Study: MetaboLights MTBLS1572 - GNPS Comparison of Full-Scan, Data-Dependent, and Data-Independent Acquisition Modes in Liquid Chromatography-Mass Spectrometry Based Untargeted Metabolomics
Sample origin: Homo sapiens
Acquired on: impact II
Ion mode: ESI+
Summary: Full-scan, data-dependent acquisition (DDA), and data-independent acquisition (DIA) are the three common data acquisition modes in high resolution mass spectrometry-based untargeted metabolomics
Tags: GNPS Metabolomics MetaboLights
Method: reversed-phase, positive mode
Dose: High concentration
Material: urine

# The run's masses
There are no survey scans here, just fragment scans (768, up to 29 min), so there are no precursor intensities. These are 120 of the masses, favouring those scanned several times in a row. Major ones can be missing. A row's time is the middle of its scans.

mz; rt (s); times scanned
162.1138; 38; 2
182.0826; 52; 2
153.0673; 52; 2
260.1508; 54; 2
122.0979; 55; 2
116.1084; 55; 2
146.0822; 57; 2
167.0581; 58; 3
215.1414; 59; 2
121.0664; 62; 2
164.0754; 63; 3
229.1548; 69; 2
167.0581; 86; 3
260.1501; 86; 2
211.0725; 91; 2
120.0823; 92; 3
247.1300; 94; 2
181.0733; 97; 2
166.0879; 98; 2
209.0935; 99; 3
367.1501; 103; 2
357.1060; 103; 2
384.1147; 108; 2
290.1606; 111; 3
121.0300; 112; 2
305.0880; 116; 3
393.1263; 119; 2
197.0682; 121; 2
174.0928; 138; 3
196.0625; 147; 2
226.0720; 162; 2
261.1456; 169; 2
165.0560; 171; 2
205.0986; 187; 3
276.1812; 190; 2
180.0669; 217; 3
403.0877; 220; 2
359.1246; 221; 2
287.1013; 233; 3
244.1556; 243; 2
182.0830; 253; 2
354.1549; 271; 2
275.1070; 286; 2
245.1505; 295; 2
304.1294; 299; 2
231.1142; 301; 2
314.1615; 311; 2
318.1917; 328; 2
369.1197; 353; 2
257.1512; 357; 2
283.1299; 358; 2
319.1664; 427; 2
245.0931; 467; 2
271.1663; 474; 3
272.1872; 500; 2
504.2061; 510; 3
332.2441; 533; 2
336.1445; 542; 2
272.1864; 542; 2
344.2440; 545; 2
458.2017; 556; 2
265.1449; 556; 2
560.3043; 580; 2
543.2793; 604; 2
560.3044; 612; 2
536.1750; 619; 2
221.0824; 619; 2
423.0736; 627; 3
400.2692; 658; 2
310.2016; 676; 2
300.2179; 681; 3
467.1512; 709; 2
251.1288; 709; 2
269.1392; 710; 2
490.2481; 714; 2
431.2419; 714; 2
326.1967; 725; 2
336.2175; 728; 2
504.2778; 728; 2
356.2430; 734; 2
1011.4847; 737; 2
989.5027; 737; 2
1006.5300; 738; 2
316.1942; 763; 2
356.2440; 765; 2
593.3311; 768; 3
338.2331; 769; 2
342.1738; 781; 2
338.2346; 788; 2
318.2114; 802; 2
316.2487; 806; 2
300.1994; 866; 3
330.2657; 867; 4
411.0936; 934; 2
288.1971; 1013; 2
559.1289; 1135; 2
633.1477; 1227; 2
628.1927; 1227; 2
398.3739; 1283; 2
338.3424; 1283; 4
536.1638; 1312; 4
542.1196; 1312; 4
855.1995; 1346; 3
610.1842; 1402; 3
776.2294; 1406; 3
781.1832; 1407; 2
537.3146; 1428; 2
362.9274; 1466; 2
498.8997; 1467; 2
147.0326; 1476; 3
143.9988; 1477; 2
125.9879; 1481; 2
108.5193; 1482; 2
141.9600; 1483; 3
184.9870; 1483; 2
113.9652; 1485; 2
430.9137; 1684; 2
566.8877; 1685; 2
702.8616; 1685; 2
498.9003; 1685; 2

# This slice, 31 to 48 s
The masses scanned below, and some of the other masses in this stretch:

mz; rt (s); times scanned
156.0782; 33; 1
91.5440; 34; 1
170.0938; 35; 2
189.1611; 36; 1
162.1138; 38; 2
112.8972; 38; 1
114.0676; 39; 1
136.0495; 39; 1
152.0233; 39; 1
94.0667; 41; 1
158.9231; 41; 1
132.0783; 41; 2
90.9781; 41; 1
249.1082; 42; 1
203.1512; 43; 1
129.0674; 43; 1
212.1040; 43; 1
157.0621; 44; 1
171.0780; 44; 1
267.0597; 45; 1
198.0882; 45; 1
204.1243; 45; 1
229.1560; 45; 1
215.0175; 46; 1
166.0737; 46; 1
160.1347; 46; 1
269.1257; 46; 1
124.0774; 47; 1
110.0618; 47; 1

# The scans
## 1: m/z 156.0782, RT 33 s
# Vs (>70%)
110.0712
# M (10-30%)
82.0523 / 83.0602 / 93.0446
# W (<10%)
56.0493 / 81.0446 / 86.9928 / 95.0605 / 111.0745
Putatively histidine (C6H9N3O2, [M+H]+): NC(Cc1c[nH]cn1)C(=O)O. (Organic acids and derivatives > Carboxylic acids and derivatives).
Peaks: 56.0493: C3H6N+; 81.0446: C4H5N2+ from *Cc1c[nH]cn1; 83.0602: C4H7N2+ from *Cc1c[nH]cn1; 93.0446: C5H5N2+; 95.0605: C5H7N2+; 110.0712: C5H8N3+ histidine immonium

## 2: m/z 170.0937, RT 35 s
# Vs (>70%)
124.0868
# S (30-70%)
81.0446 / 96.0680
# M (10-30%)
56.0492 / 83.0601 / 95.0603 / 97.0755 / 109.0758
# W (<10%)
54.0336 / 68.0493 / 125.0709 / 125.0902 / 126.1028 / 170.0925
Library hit: 1-Methyl-L-histidine; C7H11N3O2; [M+H]+; Cn1cnc(CC(N)C(=O)O)c1. Ambiguous: 3-methylhistidine (Cn1cncc1CC(N)C(=O)O) fits too.
Peaks: 54.0336: C3H4N+; 56.0492: C3H6N+; 68.0493: C4H6N+; 81.0446: C4H5N2+; 83.0601: C4H7N2+; 95.0603: C5H7N2+; 97.0755: C5H9N2+; 109.0758: C6H9N2+; 124.0868: C6H10N3+; 125.0709: C6H9N2O+; 126.1028: C6H12N3+; 170.0925: precursor

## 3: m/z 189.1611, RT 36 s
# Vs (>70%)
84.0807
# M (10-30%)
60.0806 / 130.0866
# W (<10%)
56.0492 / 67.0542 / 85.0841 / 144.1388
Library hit: Nepsilon,nepsilon,nepsilon-trimethyllysine; C9H20N2O2; [M+H]+; C[N+](C)(C)CCCCC(N)C(=O)[O-].
Peaks: 56.0492: C3H6N+; 60.0806: C3H10N+ protonated trimethylamine; 67.0542: C5H7+; 84.0807: C5H10N+; 130.0866: C6H12NO2+; 144.1388: C8H18NO+

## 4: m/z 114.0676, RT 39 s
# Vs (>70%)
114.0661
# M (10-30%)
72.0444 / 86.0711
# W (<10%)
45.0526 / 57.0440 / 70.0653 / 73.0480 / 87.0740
[M+H]+ of C4H7N3O; best candidate, uncertain: Creatinine, CN1CC(=O)NC1=N. (p = 0.56).
Ranked candidates for C4H7N3O [M+H]+: Creatinine, CN1CC(=O)NC1=N, p=0.56; other, p=0.44
Peaks: 57.0440: C2H5N2+; 72.0444: C3H6NO+; 86.0711: C3H8N3+; 114.0661: precursor

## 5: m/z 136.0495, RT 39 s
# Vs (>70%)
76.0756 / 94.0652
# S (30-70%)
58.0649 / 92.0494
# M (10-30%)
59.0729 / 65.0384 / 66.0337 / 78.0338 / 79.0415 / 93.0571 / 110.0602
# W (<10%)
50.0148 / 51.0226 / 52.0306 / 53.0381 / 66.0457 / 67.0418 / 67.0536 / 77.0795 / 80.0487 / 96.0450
Comes out with scan 4, and the two masses fit one molecule, C4H7N3O, as [M+H]+ there and [M+Na]+ here. The ion is then C4H7N3NaO+.

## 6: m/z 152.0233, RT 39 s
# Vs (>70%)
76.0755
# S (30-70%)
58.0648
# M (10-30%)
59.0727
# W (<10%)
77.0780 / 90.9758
Comes out with scan 4, and the two masses fit one molecule, C4H7N3O, as [M+H]+ there and [M+K]+ here. The ion is then C4H7KN3O+.

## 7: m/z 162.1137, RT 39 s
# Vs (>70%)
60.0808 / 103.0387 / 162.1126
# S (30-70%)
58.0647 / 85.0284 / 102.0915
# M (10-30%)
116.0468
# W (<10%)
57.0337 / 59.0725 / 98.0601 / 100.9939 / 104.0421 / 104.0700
Composition C7H16NO3+; not identified further. (p = 1.00).
Peaks: 57.0337: C3H5O+; 58.0647: C3H8N+; 60.0808: C3H10N+; 85.0284: C4H5O2+; 102.0915: C5H12NO+; 103.0387: C4H7O3+; 104.0700: C4H10NO2+; 162.1126: precursor

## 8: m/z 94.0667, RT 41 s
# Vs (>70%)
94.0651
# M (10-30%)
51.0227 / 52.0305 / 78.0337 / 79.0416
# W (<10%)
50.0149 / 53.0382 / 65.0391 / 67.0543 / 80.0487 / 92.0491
Composition C6H8N+; not identified further. (p = 0.99). Likely class: Pyridines and derivatives.
Peaks: 51.0227: C4H3+; 53.0382: C4H5+; 65.0391: C5H5+; 67.0543: C5H7+; 78.0337: C5H4N+; 80.0487: C5H6N+; 94.0651: precursor

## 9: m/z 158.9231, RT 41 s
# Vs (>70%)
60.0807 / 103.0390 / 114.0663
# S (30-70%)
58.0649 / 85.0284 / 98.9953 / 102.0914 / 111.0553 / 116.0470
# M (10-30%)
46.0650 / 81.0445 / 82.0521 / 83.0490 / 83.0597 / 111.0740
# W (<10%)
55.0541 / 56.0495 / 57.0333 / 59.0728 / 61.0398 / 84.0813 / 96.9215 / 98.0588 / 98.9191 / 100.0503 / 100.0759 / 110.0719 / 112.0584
No annotation.

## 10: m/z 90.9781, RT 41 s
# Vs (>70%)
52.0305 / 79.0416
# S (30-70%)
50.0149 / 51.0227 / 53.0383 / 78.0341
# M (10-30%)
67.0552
Unassigned.

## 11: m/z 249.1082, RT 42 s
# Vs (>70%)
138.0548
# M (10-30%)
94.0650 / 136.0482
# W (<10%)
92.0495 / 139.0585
[2M+Na]+ of C4H7N3O; best candidate, uncertain: Creatinine, CN1CC(=O)NC1=N. Another ion of the same compound would help confirm this. (p = 0.54).
Peaks: 136.0482: C4H7N3NaO+

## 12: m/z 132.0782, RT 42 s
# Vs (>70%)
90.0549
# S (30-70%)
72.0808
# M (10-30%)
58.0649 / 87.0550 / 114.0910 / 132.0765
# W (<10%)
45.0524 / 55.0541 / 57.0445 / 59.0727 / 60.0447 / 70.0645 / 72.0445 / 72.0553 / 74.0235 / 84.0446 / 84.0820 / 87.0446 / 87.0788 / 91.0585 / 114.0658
C4H10N3O2+; most likely C4H9N3O2 as [M+H]+. No structure assigned. (p = 0.96). Likely class: Carboxylic acids and derivatives.
Ranked candidates for C4H9N3O2 [M+H]+: Creatine, CN(CC(=O)O)C(=N)N, p=0.42; 2-carbamimidamidopropanoic acid, CC(NC(=N)N)C(=O)O, p=0.09; other, p=0.49
Peaks: 58.0649: C3H8N+; 72.0445: C3H6NO+; 74.0235: C2H4NO2+; 87.0550: C3H7N2O+; 90.0549: C3H8NO2+; 114.0658: C4H8N3O+; 132.0765: precursor

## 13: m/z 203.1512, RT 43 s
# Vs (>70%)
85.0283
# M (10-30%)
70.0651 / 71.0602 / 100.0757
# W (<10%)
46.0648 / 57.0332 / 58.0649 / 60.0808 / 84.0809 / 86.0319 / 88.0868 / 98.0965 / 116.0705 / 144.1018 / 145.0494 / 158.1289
C8H19N4O2+; most likely C8H18N4O2 as [M+H]+. No structure assigned. (p = 0.78). Likely class: Carboxylic acids and derivatives.
Ranked candidates for C8H18N4O2 [M+H]+: Symmetric dimethylarginine, CN=C(NC)NCCCC(N)C(=O)O, p=0.21; other, p=0.79
Peaks: 60.0808: C3H10N+; 70.0651: C4H8N+; 71.0602: C3H7N2+; 84.0809: C5H10N+; 85.0283: C4H5O2+; 88.0868: C3H10N3+; 98.0965: C6H12N+; 100.0757: C5H10NO+; 116.0705: C5H10NO2+; 144.1018: C7H14NO2+

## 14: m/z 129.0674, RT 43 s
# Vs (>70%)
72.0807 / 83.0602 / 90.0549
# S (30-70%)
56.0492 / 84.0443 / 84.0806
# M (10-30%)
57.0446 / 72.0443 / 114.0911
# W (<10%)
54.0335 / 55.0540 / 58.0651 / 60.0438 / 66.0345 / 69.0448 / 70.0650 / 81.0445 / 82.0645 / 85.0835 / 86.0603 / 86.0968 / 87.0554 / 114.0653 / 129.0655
C5H9N2O2+; most likely C5H8N2O2 as [M+H]+. No structure assigned. (p = 0.78). Likely class: Carboxylic acids and derivatives.
Peaks: 54.0335: C3H4N+; 55.0540: C4H7+; 56.0492: C3H6N+; 57.0446: C2H5N2+; 58.0651: C3H8N+; 60.0438: C2H6NO+; 66.0345: C4H4N+; 70.0650: C4H8N+; 72.0443: C3H6NO+; 81.0445: C4H5N2+; 83.0602: C4H7N2+; 84.0443: C4H6NO+; 87.0554: C3H7N2O+; 90.0549: C3H8NO2+; 129.0655: precursor

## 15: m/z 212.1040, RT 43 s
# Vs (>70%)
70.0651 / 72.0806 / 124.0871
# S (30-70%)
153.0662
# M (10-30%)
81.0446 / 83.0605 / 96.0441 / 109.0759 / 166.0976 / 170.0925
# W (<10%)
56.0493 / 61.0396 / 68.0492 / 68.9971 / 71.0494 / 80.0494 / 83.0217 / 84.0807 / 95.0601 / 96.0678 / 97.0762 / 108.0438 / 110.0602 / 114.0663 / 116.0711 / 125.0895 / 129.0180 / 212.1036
C9H14N3O3+; most likely C9H13N3O3 as [M+H]+. No structure assigned. (p = 1.00). Likely class: Carboxylic acids and derivatives.
Peaks: 56.0493: C3H6N+; 68.0492: C4H6N+; 68.9971: C3HO2+; 70.0651: C4H8N+; 71.0494: C4H7O+; 72.0806: C4H10N+; 80.0494: C5H6N+; 81.0446: C4H5N2+; 83.0605: C4H7N2+; 84.0807: C5H10N+; 95.0601: C5H7N2+; 96.0441: C5H6NO+; 97.0762: C5H9N2+; 108.0438: C6H6NO+; 109.0759: C6H9N2+; 110.0602: C6H8NO+; 114.0663: C4H8N3O+; 116.0711: C5H10NO2+; 124.0871: C6H10N3+; 153.0662: C7H9N2O2+; 166.0976: C8H12N3O+; 170.0925: C7H12N3O2+; 212.1036: precursor

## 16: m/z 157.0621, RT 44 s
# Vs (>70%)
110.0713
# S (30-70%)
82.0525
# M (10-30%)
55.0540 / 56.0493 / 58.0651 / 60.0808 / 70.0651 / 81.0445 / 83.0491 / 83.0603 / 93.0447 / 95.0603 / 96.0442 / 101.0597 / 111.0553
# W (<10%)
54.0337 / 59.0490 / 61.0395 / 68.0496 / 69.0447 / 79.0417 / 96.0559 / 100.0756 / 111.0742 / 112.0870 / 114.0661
C6H9N2O3+; most likely C6H8N2O3 as [M+H]+. No structure assigned. (p = 0.99).
Ranked candidates for C6H8N2O3 [M+H]+: O=C(O)C(O)Cc1c[nH]cn1, p=0.45; other, p=0.55
Peaks: 54.0337: C3H4N+; 55.0540: C4H7+; 56.0493: C3H6N+; 58.0651: C3H8N+; 59.0490: C3H7O+; 68.0496: C4H6N+; 69.0447: C3H5N2+; 70.0651: C4H8N+; 81.0445: C4H5N2+; 83.0491: C5H7O+; 83.0603: C4H7N2+; 93.0447: C5H5N2+; 95.0603: C5H7N2+; 96.0442: C5H6NO+; 101.0597: C5H9O2+; 111.0553: C5H7N2O+

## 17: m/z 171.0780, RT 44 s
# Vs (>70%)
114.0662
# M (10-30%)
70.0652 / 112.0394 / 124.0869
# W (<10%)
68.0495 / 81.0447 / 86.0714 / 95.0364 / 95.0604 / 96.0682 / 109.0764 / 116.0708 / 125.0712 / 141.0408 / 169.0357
Tentative composition C7H11N2O3+. (p = 0.57).
Peaks: 68.0495: C4H6N+; 70.0652: C4H8N+; 81.0447: C4H5N2+; 112.0394: C5H6NO2+

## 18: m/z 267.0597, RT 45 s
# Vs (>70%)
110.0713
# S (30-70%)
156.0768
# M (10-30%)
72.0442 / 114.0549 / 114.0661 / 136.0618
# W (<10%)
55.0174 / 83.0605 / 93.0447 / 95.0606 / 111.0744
Low-mass fragments fit 114.0549 C5H8NO2+, 95.0606 C5H7N2+, 83.0605 C4H7N2+, 72.0442 C3H6NO+.

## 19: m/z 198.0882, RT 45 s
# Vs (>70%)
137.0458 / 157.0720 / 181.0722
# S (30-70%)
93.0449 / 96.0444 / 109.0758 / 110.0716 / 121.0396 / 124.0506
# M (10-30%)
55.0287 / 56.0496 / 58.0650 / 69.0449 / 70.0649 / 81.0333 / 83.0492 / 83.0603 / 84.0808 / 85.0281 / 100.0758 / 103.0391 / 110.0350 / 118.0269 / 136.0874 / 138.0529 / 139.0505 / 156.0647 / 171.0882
Composition C8H12N3O3+; not identified further. Another ion of the same compound would help confirm this. (p = 0.92).
Peaks: 55.0287: C2H3N2+; 56.0496: C3H6N+; 58.0650: C3H8N+; 69.0449: C3H5N2+; 70.0649: C4H8N+; 81.0333: C5H5O+; 83.0492: C5H7O+; 83.0603: C4H7N2+; 84.0808: C5H10N+; 85.0281: C4H5O2+; 93.0449: C5H5N2+; 96.0444: C5H6NO+; 100.0758: C5H10NO+; 103.0391: C4H7O3+; 109.0758: C6H9N2+; 110.0350: C4H4N3O+; 110.0716: C5H8N3+; 121.0396: C6H5N2O+; 124.0506: C5H6N3O+; 136.0874: C7H10N3+; 156.0647: C7H10NO3+

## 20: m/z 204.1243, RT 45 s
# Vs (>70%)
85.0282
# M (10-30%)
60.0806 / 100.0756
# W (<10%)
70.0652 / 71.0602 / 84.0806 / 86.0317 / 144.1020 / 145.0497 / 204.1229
[M]+, C9H18NO4, CC(=O)OC(CC(=O)O)C[N+](C)(C)C, Acetylcarnitine [level 2].
Peaks: 60.0806: C3H10N+ protonated trimethylamine; 85.0282: C4H5O2+ acylcarnitine marker; 144.1020: C7H14NO2+; 145.0497: C6H9O4+ from *CC(CC(=O)O)OC(C)=O; 204.1229: precursor

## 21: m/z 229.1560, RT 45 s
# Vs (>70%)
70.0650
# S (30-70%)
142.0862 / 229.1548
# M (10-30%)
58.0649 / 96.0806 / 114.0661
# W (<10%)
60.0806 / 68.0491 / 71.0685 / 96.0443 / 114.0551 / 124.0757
Composition C11H21N2O3+; not identified further. (p = 0.99). Likely class: Carboxylic acids and derivatives.
Peaks: 58.0649: C3H8N+; 60.0806: C3H10N+; 70.0650: C4H8N+; 96.0443: C5H6NO+; 96.0806: C6H10N+; 114.0551: C5H8NO2+; 124.0757: C7H10NO+; 142.0862: C7H12NO2+; 229.1548: precursor

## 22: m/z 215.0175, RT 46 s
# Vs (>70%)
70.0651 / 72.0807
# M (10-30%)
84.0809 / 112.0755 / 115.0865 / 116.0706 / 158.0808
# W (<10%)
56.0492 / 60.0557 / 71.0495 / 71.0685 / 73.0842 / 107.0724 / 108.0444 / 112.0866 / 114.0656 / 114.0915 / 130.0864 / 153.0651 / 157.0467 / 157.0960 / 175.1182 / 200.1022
No annotation.

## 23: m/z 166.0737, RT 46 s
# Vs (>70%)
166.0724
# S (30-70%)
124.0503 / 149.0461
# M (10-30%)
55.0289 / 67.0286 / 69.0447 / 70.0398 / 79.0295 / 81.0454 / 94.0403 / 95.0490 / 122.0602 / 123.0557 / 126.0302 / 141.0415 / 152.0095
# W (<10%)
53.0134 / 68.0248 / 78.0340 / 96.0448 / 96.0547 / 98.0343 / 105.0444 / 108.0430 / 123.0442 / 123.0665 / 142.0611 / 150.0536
[M+H]+ of C6H7N5O; best candidate, uncertain: 7-MeG, Cn1cnc2nc(N)nc(O)c21. (p = 0.66).
Ranked candidates for C6H7N5O [M+H]+: 7-MeG, Cn1cnc2nc(N)nc(O)c21, p=0.66; 9-Methylguanine, Cn1cnc2c(O)nc(N)nc21, p=0.06; 1,6-diamino-5H-imidazo[4,5-c]pyridin-4-one, Nc1cc2c(ncn2N)c(=O)[nH]1, p=0.04; other, p=0.24
Peaks: 53.0134: C2HN2+; 55.0289: C2H3N2+; 67.0286: C3H3N2+; 69.0447: C3H5N2+; 79.0295: C4H3N2+; 81.0454: C4H5N2+; 94.0403: C4H4N3+; 98.0343: C3H4N3O+; 123.0665: C5H7N4+; 124.0503: C5H6N3O+; 149.0461: C6H5N4O+; 166.0724: precursor

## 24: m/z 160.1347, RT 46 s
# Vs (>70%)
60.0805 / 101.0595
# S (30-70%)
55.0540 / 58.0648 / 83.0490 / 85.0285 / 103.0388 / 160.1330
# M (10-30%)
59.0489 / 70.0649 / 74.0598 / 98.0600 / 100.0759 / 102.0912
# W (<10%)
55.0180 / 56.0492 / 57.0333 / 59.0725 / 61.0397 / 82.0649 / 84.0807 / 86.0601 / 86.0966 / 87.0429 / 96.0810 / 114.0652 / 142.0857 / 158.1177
[M]+ of C8H18NO2; best candidate, uncertain: (2-hydroxy-4-oxopentyl)-trimethylazanium, CC(=O)CC(O)C[N+](C)(C)C. (p = 0.54). Likely class: Organonitrogen compounds.
Ranked candidates: (2-hydroxy-4-oxopentyl)-trimethylazanium, CC(=O)CC(O)C[N+](C)(C)C as [M]+, p=0.54; 4-aminovaleric acid betaine, CC(CCC(=O)[O-])[N+](C)(C)C as [M+H]+, p=0.04; other, p=0.42
Peaks: 55.0180: C3H3O+; 55.0540: C4H7+; 56.0492: C3H6N+; 57.0333: C3H5O+; 58.0648: C3H8N+; 59.0489: C3H7O+; 60.0805: C3H10N+; 70.0649: C4H8N+; 74.0598: C3H8NO+; 82.0649: C5H8N+; 83.0490: C5H7O+; 84.0807: C5H10N+; 85.0285: C4H5O2+; 86.0601: C4H8NO+; 86.0966: C5H12N+; 87.0429: C4H7O2+; 96.0810: C6H10N+; 98.0600: C5H8NO+; 100.0759: C5H10NO+; 101.0595: C5H9O2+; 102.0912: C5H12NO+; 160.1330: precursor

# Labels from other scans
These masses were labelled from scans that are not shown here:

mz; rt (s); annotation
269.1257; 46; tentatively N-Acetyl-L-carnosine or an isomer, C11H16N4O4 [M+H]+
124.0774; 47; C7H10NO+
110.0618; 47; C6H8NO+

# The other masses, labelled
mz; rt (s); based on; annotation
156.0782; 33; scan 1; putatively histidine, C6H9N3O2 [M+H]+
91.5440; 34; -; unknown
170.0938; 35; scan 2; putatively 1-Methyl-L-histidine or an isomer, C7H11N3O2 [M+H]+
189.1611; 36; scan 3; putatively Nepsilon,nepsilon,nepsilon-trimethyllysine, C9H20N2O2 [M+H]+
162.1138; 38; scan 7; C7H16NO3+
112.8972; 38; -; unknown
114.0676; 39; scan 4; tentatively Creatinine, C4H7N3O [M+H]+
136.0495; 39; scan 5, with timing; probably [M+Na]+ of the molecule that gives 114.0676 (tentatively Creatinine)
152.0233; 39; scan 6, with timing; probably [M+K]+ of the molecule that gives 114.0676 (tentatively Creatinine)
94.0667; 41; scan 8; C6H8N+
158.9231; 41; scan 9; unknown
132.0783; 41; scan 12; probably C4H9N3O2 [M+H]+
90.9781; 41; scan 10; unknown
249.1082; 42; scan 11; tentatively Creatinine, C4H7N3O [2M+Na]+
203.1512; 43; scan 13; probably C8H18N4O2 [M+H]+
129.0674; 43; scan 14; probably C5H8N2O2 [M+H]+
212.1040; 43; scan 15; probably C9H13N3O3 [M+H]+
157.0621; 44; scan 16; probably C6H8N2O3 [M+H]+
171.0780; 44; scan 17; tentatively C7H11N2O3+
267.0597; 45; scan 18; unknown
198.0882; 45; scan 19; probably C8H12N3O3+
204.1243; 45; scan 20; putatively Acetylcarnitine, C9H18NO4 [M]+
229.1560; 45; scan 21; C11H21N2O3+
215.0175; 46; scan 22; unknown
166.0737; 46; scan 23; tentatively 7-MeG, C6H7N5O [M+H]+
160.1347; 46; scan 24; tentatively (2-hydroxy-4-oxopentyl)-trimethylazanium, C8H18NO2 [M]+

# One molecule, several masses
- At 39 s, 3 masses probably come from one molecule, tentatively Creatinine (C4H7N3O): 114.0676 [M+H]+, 136.0495 [M+Na]+ and 152.0233 [M+K]+.